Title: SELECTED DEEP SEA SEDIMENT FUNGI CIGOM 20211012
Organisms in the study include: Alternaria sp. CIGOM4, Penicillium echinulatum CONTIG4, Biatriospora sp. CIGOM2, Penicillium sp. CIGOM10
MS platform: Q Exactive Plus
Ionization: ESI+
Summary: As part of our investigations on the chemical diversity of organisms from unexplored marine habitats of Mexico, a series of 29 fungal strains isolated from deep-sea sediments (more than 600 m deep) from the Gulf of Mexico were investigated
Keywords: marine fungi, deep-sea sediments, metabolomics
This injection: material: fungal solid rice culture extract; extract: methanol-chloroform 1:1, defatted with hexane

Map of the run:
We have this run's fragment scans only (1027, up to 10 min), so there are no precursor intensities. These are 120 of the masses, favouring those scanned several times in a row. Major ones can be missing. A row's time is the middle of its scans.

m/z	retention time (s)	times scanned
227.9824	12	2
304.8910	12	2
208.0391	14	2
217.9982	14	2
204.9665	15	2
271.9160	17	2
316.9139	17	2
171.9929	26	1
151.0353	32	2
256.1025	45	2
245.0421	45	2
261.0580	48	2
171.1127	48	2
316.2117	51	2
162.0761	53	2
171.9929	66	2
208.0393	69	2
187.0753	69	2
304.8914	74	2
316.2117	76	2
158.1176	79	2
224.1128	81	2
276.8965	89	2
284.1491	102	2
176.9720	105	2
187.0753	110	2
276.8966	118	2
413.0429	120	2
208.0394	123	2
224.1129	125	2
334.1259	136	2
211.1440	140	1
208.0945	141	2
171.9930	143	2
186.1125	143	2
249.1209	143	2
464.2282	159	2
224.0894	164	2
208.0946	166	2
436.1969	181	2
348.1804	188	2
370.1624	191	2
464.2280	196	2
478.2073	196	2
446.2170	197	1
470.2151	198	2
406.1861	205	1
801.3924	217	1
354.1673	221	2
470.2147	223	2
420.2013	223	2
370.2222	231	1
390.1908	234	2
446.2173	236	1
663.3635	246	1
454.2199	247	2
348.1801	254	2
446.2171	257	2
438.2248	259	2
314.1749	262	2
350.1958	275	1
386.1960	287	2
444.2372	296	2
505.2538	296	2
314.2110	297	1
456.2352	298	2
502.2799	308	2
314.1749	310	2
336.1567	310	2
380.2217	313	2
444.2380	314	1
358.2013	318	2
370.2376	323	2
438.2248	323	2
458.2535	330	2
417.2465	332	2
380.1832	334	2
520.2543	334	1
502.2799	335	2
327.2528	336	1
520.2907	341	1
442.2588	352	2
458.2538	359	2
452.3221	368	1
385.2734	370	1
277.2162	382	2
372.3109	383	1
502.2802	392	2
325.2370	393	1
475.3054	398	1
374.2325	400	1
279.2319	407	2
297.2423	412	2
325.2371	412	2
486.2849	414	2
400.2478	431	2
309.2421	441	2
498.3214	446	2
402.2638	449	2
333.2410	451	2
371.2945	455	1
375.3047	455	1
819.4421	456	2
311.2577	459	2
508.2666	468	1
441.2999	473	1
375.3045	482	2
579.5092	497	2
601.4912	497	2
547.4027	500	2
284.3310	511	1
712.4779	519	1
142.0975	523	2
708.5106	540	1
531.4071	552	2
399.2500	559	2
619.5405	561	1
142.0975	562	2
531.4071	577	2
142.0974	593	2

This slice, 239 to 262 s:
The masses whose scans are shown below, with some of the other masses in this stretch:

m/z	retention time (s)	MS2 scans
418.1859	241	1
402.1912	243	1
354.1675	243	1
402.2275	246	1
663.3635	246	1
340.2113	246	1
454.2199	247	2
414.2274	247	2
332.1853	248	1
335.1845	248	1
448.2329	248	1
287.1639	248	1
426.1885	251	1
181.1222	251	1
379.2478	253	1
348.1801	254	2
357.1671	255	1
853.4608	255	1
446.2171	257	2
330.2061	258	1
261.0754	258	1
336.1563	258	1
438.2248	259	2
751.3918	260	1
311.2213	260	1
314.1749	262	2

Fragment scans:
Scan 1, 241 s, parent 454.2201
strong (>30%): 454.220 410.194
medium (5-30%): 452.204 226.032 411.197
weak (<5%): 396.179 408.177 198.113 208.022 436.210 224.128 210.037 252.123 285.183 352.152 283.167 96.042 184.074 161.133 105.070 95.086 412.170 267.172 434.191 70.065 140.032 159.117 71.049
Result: Ion C24H33NNaO6+, likely [M+Na]+ of C24H33NO6; structure open.
Fragment ions: m/z 95.086 C7H11+ | m/z 96.042 C3H7NNaO+ | m/z 105.070 C8H9+ | m/z 198.113 C10H16NO3+ | m/z 208.022 C7H7NNaO5+ | m/z 210.037 C7H9NNaO5+ | m/z 224.128 C12H18NO3+ | m/z 226.032 C7H9NNaO6+ | m/z 252.123 C13H18NO4+ | m/z 283.167 C17H24NaO2+ | m/z 285.183 C17H26NaO2+ | m/z 352.152 C19H23NNaO4+ | m/z 396.179 C21H27NNaO5+ loss of C3H6O | m/z 410.194 C22H29NNaO5+ loss of C2H4O | m/z 436.210 C24H31NNaO5+ loss of H2O | m/z 454.220 C24H33NNaO6+ (precursor)

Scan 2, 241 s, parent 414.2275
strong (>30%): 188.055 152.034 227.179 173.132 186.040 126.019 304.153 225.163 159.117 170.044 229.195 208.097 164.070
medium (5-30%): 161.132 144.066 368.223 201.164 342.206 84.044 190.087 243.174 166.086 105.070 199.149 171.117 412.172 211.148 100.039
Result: Ion C24H32NO5+, likely [M+H]+ of C24H31NO5; structure open.
Fragment ions: m/z 84.044 C4H6NO+ | m/z 100.039 C4H6NO2+ | m/z 105.070 C8H9+ | m/z 126.019 C5H4NO3+ | m/z 144.066 C6H10NO3+ | m/z 152.034 C7H6NO3+ | m/z 164.070 C9H10NO2+ | m/z 166.086 C9H12NO2+ | m/z 170.044 C7H8NO4+ | m/z 171.117 C13H15+ | m/z 186.040 C7H8NO5+ | m/z 188.055 C7H10NO5+ | m/z 190.087 C11H12NO2+ | m/z 199.149 C15H19+ | m/z 201.164 C15H21+ | m/z 208.097 C11H14NO3+ | m/z 211.148 C16H19+ | m/z 225.163 C17H21+ | m/z 227.179 C17H23+ | m/z 229.195 C17H25+ | m/z 243.174 C17H23O+ | m/z 304.153 C17H22NO4+ | m/z 342.206 C21H28NO3+ loss of C3H4O2 | m/z 368.223 C23H30NO3+ loss of CH2O2

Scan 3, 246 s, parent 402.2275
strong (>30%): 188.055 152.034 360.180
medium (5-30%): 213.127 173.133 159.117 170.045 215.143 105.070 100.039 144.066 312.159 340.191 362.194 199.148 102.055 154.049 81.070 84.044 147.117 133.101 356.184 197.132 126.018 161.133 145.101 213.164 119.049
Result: Mass differences fit C3H6 to 360.180, C8H13NO5 to 199.148. Formula candidates: C23H32NO5+, score 0.88. Assuming C23H32NO5+: peaks explained: 360.180 C20H26NO5+, 340.191 C21H26NO3+, 312.159 C19H22NO3+, 215.143 C15H19O+, 213.164 C16H21+, 213.127 C15H17O+, 199.148 C15H19+, 197.132 C15H17+, 188.055 C7H10NO5+, 170.045 C7H8NO4+, 154.049 C7H8NO3+, 152.034 C7H6NO3+, 147.117 C11H15+, 145.101 C11H13+, 144.066 C6H10NO3+, 133.101 C10H13+, 126.018 C5H4NO3+, 119.049 C8H7O+, 105.070 C8H9+, 102.055 C4H8NO2+, 100.039 C4H6NO2+, 84.044 C4H6NO+, 81.070 C6H9+. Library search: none.

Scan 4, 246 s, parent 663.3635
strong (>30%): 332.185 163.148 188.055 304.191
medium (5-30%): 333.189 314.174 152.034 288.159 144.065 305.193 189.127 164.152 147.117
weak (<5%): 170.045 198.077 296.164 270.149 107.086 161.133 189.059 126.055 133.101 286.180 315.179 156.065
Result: Tentative composition C38H51N2O8+.
Fragment ions: m/z 144.065 C6H10NO3+ | m/z 147.117 C11H15+ | m/z 152.034 C7H6NO3+ | m/z 163.148 C12H19+ | m/z 170.045 C7H8NO4+ | m/z 188.055 C7H10NO5+ | m/z 189.127 C13H17O+ | m/z 288.159 C17H22NO3+ | m/z 304.191 C18H26NO3+ | m/z 314.174 C19H24NO3+ | m/z 332.185 C19H26NO4+

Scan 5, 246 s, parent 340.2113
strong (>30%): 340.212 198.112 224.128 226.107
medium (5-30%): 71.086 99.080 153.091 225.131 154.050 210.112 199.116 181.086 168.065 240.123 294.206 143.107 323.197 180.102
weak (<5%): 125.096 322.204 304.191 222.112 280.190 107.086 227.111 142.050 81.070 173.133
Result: Ion C18H30NO5+, likely [M+H]+ of C18H29NO5; structure open.
Fragment ions: m/z 71.086 C5H11+ | m/z 99.080 C6H11O+ | m/z 125.096 C8H13O+ | m/z 143.107 C8H15O2+ | m/z 153.091 C9H13O2+ | m/z 154.050 C7H8NO3+ | m/z 168.065 C8H10NO3+ | m/z 180.102 C10H14NO2+ | m/z 181.086 C10H13O3+ | m/z 198.112 C10H16NO3+ | m/z 210.112 C11H16NO3+ | m/z 222.112 C12H16NO3+ | m/z 224.128 C12H18NO3+ | m/z 226.107 C11H16NO4+ | m/z 240.123 C12H18NO4+ | m/z 294.206 C17H28NO3+ loss of CH2O2 | m/z 304.191 C18H26NO3+ loss of 2 H2O | m/z 340.212 C18H30NO5+ (precursor)

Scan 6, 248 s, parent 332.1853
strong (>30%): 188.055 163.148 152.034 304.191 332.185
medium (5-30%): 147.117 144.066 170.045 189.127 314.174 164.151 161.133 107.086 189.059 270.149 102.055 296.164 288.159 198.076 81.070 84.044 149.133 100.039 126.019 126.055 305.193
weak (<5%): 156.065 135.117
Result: Ion formula C19H26NO4+; adduct and structure open.
Fragment ions: m/z 81.070 C6H9+ | m/z 84.044 C4H6NO+ | m/z 100.039 C4H6NO2+ | m/z 102.055 C4H8NO2+ | m/z 107.086 C8H11+ | m/z 126.019 C5H4NO3+ | m/z 126.055 C6H8NO2+ | m/z 135.117 C10H15+ | m/z 144.066 C6H10NO3+ | m/z 147.117 C11H15+ | m/z 149.133 C11H17+ | m/z 152.034 C7H6NO3+ | m/z 156.065 C7H10NO3+ | m/z 163.148 C12H19+ | m/z 170.045 C7H8NO4+ | m/z 189.127 C13H17O+ | m/z 198.076 C9H12NO4+ | m/z 270.149 C17H20NO2+ loss of C2H6O2 | m/z 288.159 C17H22NO3+ loss of C2H4O | m/z 296.164 C19H22NO2+ loss of 2 H2O | m/z 304.191 C18H26NO3+ loss of CO | m/z 314.174 C19H24NO3+ loss of H2O | m/z 332.185 C19H26NO4+ (precursor)

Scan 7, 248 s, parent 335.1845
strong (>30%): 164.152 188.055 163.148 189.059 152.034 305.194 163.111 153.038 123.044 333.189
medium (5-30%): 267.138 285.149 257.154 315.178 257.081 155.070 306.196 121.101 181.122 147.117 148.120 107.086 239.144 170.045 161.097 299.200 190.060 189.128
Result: Mass differences fit HF to 315.178, C6H10O4 to 189.128. Fragments with one fitting formula: 163.148 C12H19+, 163.111 C11H15O+, 155.070 C8H11O3+, 147.117 C11H15+, 123.044 C7H7O2+, 121.101 C9H13+, 107.086 C8H11+. Formula: undetermined. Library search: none.

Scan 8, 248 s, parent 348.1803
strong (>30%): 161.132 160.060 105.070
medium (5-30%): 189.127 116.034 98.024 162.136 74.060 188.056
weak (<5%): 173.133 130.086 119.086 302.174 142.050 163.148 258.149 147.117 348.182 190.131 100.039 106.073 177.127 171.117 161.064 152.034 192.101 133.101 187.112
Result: Ion C19H26NO5+, likely [M+H]+ of C19H25NO5; structure open.
Fragment ions: m/z 74.060 C3H8NO+ | m/z 98.024 C4H4NO2+ | m/z 105.070 C8H9+ | m/z 116.034 C4H6NO3+ | m/z 119.086 C9H11+ | m/z 130.086 C6H12NO2+ | m/z 142.050 C6H8NO3+ | m/z 160.060 C6H10NO4+ | m/z 188.056 C7H10NO5+ | m/z 189.127 C13H17O+ | m/z 302.174 C18H24NO3+ loss of CH2O2

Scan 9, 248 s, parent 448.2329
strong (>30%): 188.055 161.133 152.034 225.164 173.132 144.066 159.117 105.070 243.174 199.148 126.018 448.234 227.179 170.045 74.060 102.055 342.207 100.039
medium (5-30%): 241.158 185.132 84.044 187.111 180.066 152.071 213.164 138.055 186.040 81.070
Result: Ion C24H34NO7+, likely [M+H]+ of C24H33NO7; structure open.
Fragment ions: m/z 74.060 C3H8NO+ | m/z 81.070 C6H9+ | m/z 84.044 C4H6NO+ | m/z 100.039 C4H6NO2+ | m/z 102.055 C4H8NO2+ | m/z 105.070 C8H9+ | m/z 126.018 C5H4NO3+ | m/z 138.055 C7H8NO2+ | m/z 144.066 C6H10NO3+ | m/z 152.034 C7H6NO3+ | m/z 152.071 C8H10NO2+ | m/z 170.045 C7H8NO4+ | m/z 180.066 C9H10NO3+ | m/z 185.132 C14H17+ | m/z 186.040 C7H8NO5+ | m/z 187.111 C13H15O+ | m/z 188.055 C7H10NO5+ | m/z 199.148 C15H19+ | m/z 213.164 C16H21+ | m/z 225.164 C17H21+ | m/z 227.179 C17H23+ | m/z 243.174 C17H23O+ | m/z 342.207 C21H28NO3+ | m/z 448.234 C24H34NO7+ (precursor)

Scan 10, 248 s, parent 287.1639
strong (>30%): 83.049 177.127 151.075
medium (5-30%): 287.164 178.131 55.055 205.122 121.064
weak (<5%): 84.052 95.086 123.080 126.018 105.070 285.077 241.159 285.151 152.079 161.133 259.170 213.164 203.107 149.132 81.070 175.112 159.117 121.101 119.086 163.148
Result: Ion formula C18H23O3+; adduct and structure open.
Fragment ions: m/z 55.055 C4H7+ | m/z 83.049 C5H7O+ | m/z 95.086 C7H11+ | m/z 105.070 C8H9+ | m/z 121.064 C8H9O+ | m/z 123.080 C8H11O+ | m/z 151.075 C9H11O2+ | m/z 177.127 C12H17O+ | m/z 205.122 C13H17O2+ loss of C5H6O | m/z 241.159 C17H21O+ loss of CH2O2 | m/z 287.164 C18H23O3+ (precursor)

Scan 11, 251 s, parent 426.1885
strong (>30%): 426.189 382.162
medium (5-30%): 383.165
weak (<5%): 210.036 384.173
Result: Ion C22H29NNaO6+, likely [M+Na]+ of C22H29NO6; structure open.
Fragment ions: m/z 382.162 C20H25NNaO5+ loss of C2H4O | m/z 426.189 C22H29NNaO6+ (precursor)

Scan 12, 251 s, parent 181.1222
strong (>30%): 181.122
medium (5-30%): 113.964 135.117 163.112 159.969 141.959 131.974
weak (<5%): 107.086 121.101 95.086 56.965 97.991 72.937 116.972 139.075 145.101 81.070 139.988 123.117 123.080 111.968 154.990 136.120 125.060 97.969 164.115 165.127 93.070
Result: Ion formula C11H17O2+; adduct and structure open.

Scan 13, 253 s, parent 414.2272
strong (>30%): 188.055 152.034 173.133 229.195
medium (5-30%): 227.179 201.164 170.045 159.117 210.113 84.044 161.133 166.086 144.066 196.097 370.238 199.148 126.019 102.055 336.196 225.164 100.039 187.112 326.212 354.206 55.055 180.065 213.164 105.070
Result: Ion formula C24H32NO5+; adduct and structure open.
Fragment ions: m/z 55.055 C4H7+ | m/z 84.044 C4H6NO+ | m/z 100.039 C4H6NO2+ | m/z 102.055 C4H8NO2+ | m/z 105.070 C8H9+ | m/z 126.019 C5H4NO3+ | m/z 144.066 C6H10NO3+ | m/z 152.034 C7H6NO3+ | m/z 166.086 C9H12NO2+ | m/z 170.045 C7H8NO4+ | m/z 180.065 C9H10NO3+ | m/z 187.112 C13H15O+ | m/z 188.055 C7H10NO5+ | m/z 196.097 C10H14NO3+ | m/z 199.148 C15H19+ | m/z 201.164 C15H21+ | m/z 210.113 C11H16NO3+ | m/z 213.164 C16H21+ | m/z 225.164 C17H21+ | m/z 227.179 C17H23+ | m/z 229.195 C17H25+ | m/z 326.212 C21H28NO2+ loss of C3H4O3 | m/z 336.196 C22H26NO2+ loss of C2H6O3 | m/z 354.206 C22H28NO3+ loss of C2H4O2 | m/z 370.238 C23H32NO3+ loss of CO2

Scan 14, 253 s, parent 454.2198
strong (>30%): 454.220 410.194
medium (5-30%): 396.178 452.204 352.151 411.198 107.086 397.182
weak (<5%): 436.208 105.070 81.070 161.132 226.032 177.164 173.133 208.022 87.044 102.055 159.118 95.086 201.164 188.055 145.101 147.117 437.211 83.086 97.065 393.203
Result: Tentative composition C24H33NNaO6+.
Fragment ions: m/z 81.070 C6H9+ | m/z 87.044 C4H7O2+ | m/z 95.086 C7H11+ | m/z 102.055 C4H8NO2+ | m/z 105.070 C8H9+ | m/z 107.086 C8H11+ | m/z 145.101 C11H13+ | m/z 147.117 C11H15+ | m/z 177.164 C13H21+ | m/z 188.055 C7H10NO5+ | m/z 201.164 C15H21+ | m/z 208.022 C7H7NNaO5+ | m/z 226.032 C7H9NNaO6+ | m/z 352.151 C19H23NNaO4+ | m/z 396.178 C21H27NNaO5+ loss of C3H6O | m/z 410.194 C22H29NNaO5+ loss of C2H4O | m/z 454.220 C24H33NNaO6+ (precursor)

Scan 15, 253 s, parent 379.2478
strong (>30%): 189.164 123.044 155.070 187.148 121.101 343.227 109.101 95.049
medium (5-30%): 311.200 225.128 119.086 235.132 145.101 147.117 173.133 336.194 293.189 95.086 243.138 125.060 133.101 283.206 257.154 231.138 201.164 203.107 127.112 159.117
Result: Ion C22H35O5+, likely [M+H]+ of C22H34O5; structure open. Class: Prenol lipids.
Fragment ions: m/z 95.049 C6H7O+ | m/z 95.086 C7H11+ | m/z 109.101 C8H13+ | m/z 119.086 C9H11+ | m/z 121.101 C9H13+ | m/z 123.044 C7H7O2+ | m/z 125.060 C7H9O2+ | m/z 127.112 C8H15O+ | m/z 133.101 C10H13+ | m/z 145.101 C11H13+ | m/z 147.117 C11H15+ | m/z 155.070 C8H11O3+ | m/z 187.148 C14H19+ | m/z 189.164 C14H21+ | m/z 201.164 C15H21+ | m/z 203.107 C13H15O2+ | m/z 231.138 C15H19O2+ | m/z 235.132 C14H19O3+ | m/z 283.206 C20H27O+ | m/z 293.189 C21H25O+ | m/z 311.200 C21H27O2+ | m/z 343.227 C22H31O3+ loss of 2 H2O

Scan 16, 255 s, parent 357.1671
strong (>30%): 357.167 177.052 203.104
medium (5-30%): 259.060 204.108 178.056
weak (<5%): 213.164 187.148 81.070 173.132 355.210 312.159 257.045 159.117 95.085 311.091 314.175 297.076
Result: Ion C19H26NaO5+, likely [M+Na]+ of C19H26O5; structure open.
Fragment ions: m/z 177.052 C8H10NaO3+ | m/z 203.104 C11H16NaO2+ | m/z 213.164 C16H21+ | m/z 357.167 C19H26NaO5+ (precursor)

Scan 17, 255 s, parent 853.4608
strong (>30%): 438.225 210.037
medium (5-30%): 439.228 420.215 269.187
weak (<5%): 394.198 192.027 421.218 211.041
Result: Tentative composition C48H66N2NaO10+. This ion alone may not settle the call.
Fragment ions: m/z 210.037 C7H9NNaO5+ | m/z 269.187 C17H26NaO+ | m/z 394.198 C22H29NNaO4+ | m/z 420.215 C24H31NNaO4+ | m/z 438.225 C24H33NNaO5+

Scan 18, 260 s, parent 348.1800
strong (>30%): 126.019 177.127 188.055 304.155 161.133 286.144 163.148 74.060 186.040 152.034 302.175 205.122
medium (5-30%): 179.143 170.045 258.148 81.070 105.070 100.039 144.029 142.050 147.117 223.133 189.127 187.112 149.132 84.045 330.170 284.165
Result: Ion C19H26NO5+, likely [M+H]+ of C19H25NO5; structure open.
Fragment ions: m/z 74.060 C3H8NO+ | m/z 81.070 C6H9+ | m/z 84.045 C4H6NO+ | m/z 100.039 C4H6NO2+ | m/z 105.070 C8H9+ | m/z 126.019 C5H4NO3+ | m/z 142.050 C6H8NO3+ | m/z 144.029 C5H6NO4+ | m/z 147.117 C11H15+ | m/z 149.132 C11H17+ | m/z 152.034 C7H6NO3+ | m/z 163.148 C12H19+ | m/z 170.045 C7H8NO4+ | m/z 177.127 C12H17O+ | m/z 179.143 C12H19O+ | m/z 186.040 C7H8NO5+ | m/z 187.112 C13H15O+ | m/z 188.055 C7H10NO5+ | m/z 189.127 C13H17O+ | m/z 205.122 C13H17O2+ | m/z 223.133 C13H19O3+ | m/z 258.148 C16H20NO2+ loss of C3H6O3 | m/z 284.165 C18H22NO2+ loss of CH2O2 + H2O | m/z 286.144 C17H20NO3+ loss of C2H6O2 | m/z 302.175 C18H24NO3+ loss of CH2O2 | m/z 304.155 C17H22NO4+ loss of C2H4O | m/z 330.170 C19H24NO4+ loss of H2O

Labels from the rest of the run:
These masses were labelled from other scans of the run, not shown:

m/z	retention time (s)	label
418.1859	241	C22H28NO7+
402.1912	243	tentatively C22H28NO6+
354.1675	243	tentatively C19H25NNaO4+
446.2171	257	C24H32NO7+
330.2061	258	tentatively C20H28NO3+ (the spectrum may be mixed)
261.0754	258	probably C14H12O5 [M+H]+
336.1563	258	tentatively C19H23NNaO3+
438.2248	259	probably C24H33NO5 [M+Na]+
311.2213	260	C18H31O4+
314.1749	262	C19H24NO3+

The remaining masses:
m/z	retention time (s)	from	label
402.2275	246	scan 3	unknown
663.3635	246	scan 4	tentatively C38H51N2O8+
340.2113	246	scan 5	probably C18H29NO5 [M+H]+
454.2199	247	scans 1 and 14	probably C24H33NO6 [M+Na]+
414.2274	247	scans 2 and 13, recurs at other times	probably C24H31NO5 [M+H]+ (perhaps background, or a peak's tail)
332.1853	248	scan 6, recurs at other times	C19H26NO4+ (perhaps background, or a peak's tail)
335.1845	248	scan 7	unknown
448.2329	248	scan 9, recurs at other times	probably C24H33NO7 [M+H]+ (perhaps background, or a peak's tail)
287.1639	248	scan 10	C18H23O3+
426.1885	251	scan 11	probably C22H29NO6 [M+Na]+
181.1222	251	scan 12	probably C11H17O2+
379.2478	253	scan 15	probably C22H34O5 [M+H]+
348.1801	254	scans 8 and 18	probably C19H25NO5 [M+H]+
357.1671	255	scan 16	probably C19H26O5 [M+Na]+
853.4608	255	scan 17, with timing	probably [2M+Na]+ of the molecule that gives 438.2248 (C24H33NO5)
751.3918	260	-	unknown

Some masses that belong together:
- At 259 s, 2 masses probably come from one molecule, C24H33NO5: 438.2248 [M+Na]+ and 853.4608 [2M+Na]+.